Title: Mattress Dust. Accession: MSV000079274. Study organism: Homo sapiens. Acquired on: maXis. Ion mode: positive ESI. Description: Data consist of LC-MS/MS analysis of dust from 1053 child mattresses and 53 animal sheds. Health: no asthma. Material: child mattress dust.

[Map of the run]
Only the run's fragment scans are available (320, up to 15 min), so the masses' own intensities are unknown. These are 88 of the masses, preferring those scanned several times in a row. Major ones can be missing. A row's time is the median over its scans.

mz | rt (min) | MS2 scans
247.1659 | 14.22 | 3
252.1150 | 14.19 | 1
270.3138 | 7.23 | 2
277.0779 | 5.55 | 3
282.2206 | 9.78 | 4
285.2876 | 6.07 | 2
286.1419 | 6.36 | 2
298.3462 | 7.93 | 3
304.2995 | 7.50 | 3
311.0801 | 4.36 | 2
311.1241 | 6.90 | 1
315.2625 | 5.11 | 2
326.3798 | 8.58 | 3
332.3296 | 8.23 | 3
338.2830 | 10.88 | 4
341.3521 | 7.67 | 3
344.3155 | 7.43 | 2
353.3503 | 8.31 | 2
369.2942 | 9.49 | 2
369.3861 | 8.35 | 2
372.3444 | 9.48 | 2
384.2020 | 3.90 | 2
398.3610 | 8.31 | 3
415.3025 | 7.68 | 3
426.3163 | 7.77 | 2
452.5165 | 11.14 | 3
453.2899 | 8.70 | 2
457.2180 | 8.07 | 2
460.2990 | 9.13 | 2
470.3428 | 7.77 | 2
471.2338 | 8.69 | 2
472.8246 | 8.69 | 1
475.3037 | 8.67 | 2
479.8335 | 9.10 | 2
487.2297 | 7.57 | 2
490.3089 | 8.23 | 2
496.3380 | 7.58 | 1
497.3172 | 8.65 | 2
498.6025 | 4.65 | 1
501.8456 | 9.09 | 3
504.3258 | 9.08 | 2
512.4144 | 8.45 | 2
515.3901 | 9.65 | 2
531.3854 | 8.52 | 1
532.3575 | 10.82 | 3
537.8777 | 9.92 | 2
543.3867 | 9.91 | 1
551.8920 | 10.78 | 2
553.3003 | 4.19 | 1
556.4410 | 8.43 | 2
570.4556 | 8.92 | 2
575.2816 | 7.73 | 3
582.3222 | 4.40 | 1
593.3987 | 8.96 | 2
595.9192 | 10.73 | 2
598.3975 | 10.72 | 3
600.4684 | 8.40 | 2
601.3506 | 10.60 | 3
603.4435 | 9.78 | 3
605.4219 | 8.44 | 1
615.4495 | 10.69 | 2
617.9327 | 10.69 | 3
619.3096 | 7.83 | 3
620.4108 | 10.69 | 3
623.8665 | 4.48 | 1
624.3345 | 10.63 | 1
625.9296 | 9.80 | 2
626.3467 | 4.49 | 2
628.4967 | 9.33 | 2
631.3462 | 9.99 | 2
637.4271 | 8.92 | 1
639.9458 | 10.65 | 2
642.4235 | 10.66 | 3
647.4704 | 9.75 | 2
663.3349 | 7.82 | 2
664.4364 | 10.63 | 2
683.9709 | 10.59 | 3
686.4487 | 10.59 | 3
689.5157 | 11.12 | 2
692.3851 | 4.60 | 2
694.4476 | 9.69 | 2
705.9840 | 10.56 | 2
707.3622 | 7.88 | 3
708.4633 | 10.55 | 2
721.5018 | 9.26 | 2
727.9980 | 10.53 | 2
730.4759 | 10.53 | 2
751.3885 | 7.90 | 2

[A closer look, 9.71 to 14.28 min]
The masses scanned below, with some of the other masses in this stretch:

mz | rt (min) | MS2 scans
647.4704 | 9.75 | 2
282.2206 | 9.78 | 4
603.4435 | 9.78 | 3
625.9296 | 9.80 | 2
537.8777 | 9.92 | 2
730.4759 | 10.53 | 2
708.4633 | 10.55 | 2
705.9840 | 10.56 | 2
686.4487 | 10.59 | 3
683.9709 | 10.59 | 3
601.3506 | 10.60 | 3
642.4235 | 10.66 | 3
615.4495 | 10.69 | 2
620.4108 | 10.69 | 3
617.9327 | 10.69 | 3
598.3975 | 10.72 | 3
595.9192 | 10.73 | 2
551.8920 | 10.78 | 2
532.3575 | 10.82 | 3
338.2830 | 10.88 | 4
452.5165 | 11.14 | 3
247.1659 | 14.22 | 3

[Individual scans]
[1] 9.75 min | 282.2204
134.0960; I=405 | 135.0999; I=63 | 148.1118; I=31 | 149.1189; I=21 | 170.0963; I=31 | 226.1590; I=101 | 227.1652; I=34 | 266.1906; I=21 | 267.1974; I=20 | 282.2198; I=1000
Mass differences fit C4H8 to 226.1590. [M+H]+ of C20H27N; best candidate, uncertain: N-phenyl-4-(2,4,4-trimethylpentan-2-yl)aniline, CC(C)(C)CC(C)(C)c1ccc(Nc2ccccc2)cc1.
Ranked candidates for C20H27N [M+H]+:
- N-phenyl-4-(2,4,4-trimethylpentan-2-yl)aniline, CC(C)(C)CC(C)(C)c1ccc(Nc2ccccc2)cc1 0.51
- DBDPA, CC(C)(C)c1ccc(Nc2ccc(C(C)(C)C)cc2)cc1 0.10
- 4-(2-methylheptan-2-yl)-N-phenylaniline, CCCCCC(C)(C)c1ccc(Nc2ccccc2)cc1 0.06
- other 0.33

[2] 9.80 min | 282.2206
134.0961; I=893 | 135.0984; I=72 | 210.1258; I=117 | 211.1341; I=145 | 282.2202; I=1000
[M+H]+ of C20H27N; best candidate, uncertain: N-phenyl-4-(2,4,4-trimethylpentan-2-yl)aniline, CC(C)(C)CC(C)(C)c1ccc(Nc2ccccc2)cc1.
Ranked candidates for C20H27N [M+H]+:
- N-phenyl-4-(2,4,4-trimethylpentan-2-yl)aniline, CC(C)(C)CC(C)(C)c1ccc(Nc2ccccc2)cc1 0.58
- DBDPA, CC(C)(C)c1ccc(Nc2ccc(C(C)(C)C)cc2)cc1 0.10
- 4-(2-methylheptan-2-yl)-N-phenylaniline, CCCCCC(C)(C)c1ccc(Nc2ccccc2)cc1 0.06
- other 0.26

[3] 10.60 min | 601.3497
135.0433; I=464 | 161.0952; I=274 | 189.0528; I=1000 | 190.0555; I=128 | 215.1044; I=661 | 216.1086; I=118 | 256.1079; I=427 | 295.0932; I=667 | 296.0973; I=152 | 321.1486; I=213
Formula candidates: C31H54O9P+ 0.22. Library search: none.

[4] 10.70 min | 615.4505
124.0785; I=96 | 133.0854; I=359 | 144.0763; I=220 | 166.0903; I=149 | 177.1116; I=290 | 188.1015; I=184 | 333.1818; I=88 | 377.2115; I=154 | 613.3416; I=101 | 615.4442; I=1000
C32H64NaO9+; most likely C32H64O9 as [M+Na]+. No structure assigned. Another ion of the same compound would help confirm this.

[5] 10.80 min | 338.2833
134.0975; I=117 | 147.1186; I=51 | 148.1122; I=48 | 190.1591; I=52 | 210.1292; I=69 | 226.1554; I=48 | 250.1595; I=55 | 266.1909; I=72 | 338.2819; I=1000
Tentative composition C24H36N+.
Ranked candidates for C24H35N [M+H]+:
- CC(C)(C)CC(C)(C)c1ccc(Nc2ccc(C(C)(C)C)cc2)cc1 0.43
- CC(C)(C)CC(C)(C)c1ccc(Nc2ccccc2C(C)(C)C)cc1 0.05
- 2,4-ditert-butyl-N-(4-tert-butylphenyl)aniline, CC(C)(C)c1ccc(Nc2ccc(C(C)(C)C)cc2C(C)(C)C)cc1 0.05
- N,4-ditert-butyl-N-(4-tert-butylphenyl)aniline, CC(C)(C)c1ccc(N(c2ccc(C(C)(C)C)cc2)C(C)(C)C)cc1 0.04
- other 0.43

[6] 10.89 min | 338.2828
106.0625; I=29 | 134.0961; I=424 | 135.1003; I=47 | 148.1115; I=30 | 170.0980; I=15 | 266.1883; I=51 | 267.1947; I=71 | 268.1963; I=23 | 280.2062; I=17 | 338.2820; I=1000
[M+H]+ of C24H35N, probably CC(C)(C)CC(C)(C)c1ccc(Nc2ccc(C(C)(C)C)cc2)cc1.
Ranked candidates for C24H35N [M+H]+:
- CC(C)(C)CC(C)(C)c1ccc(Nc2ccc(C(C)(C)C)cc2)cc1 0.74
- other 0.26

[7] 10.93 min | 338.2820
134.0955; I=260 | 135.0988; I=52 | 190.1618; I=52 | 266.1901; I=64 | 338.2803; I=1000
[M+H]+ of C24H35N, probably CC(C)(C)CC(C)(C)c1ccc(Nc2ccc(C(C)(C)C)cc2)cc1.
Ranked candidates for C24H35N [M+H]+:
- CC(C)(C)CC(C)(C)c1ccc(Nc2ccc(C(C)(C)C)cc2)cc1 0.72
- other 0.28

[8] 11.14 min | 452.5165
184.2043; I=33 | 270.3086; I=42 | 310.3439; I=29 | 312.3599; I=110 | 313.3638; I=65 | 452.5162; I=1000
Tentatively tris-decyl(methyl)azanium, CCCCCCCCCC[N+](C)(CCCCCCCCCC)CCCCCCCCCC or a related isomer (C31H66N, [M]+).

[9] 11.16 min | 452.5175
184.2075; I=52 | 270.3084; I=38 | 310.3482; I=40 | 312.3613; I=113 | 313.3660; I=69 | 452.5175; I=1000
Tentatively tris-decyl(methyl)azanium, CCCCCCCCCC[N+](C)(CCCCCCCCCC)CCCCCCCCCC or a related isomer (C31H66N, [M]+).

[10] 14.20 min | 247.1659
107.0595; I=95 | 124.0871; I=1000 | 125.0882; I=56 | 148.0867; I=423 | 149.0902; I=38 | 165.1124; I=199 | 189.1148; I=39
Tentative composition C12H19N6+.

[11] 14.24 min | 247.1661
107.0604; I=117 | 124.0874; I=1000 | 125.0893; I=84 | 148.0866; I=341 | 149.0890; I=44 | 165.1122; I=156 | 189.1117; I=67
Tentative composition C12H19N6+.

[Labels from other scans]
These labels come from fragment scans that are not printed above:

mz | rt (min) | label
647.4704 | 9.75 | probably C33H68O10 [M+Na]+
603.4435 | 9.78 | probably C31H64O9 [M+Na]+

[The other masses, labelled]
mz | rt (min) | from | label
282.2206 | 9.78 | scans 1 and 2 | tentatively N-phenyl-4-(2,4,4-trimethylpentan-2-yl)aniline, C20H27N [M+H]+, usually a lab contaminant
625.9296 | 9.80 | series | probably a PEG-type polymer or detergent, one of a series with steps of C2H4O
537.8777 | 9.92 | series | probably a PEG-type polymer or detergent, one of a series with steps of C2H4O
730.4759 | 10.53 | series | probably a PEG-type polymer or detergent, one of a series with steps of C2H4O
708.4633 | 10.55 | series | probably a PEG-type polymer or detergent, one of a series with steps of C2H4O
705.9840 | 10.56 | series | probably a PEG-type polymer or detergent, one of a series with steps of C2H4O
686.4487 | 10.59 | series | probably a PEG-type polymer or detergent, one of a series with steps of C2H4O
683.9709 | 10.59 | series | probably a PEG-type polymer or detergent, one of a series with steps of C2H4O
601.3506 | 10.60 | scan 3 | not assigned
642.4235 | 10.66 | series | probably a PEG-type polymer or detergent, one of a series with steps of C2H4O
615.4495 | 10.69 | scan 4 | probably C32H64O9 [M+Na]+
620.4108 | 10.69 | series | probably a PEG-type polymer or detergent, one of a series with steps of C2H4O
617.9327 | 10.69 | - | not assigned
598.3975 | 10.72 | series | probably a PEG-type polymer or detergent, one of a series with steps of C2H4O
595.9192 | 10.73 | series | probably a PEG-type polymer or detergent, one of a series with steps of C2H4O
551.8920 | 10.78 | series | probably a PEG-type polymer or detergent, one of a series with steps of C2H4O
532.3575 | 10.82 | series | probably a PEG-type polymer or detergent, one of a series with steps of C2H4O
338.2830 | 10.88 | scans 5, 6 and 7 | likely CC(C)(C)CC(C)(C)c1ccc(Nc2ccc(C(C)(C)C)cc2)cc1, C24H35N [M+H]+, usually a lab contaminant
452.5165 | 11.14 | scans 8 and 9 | tentatively tris-decyl(methyl)azanium or an isomer, C31H66N [M]+, usually a lab contaminant
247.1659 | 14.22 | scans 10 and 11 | tentatively C12H19N6+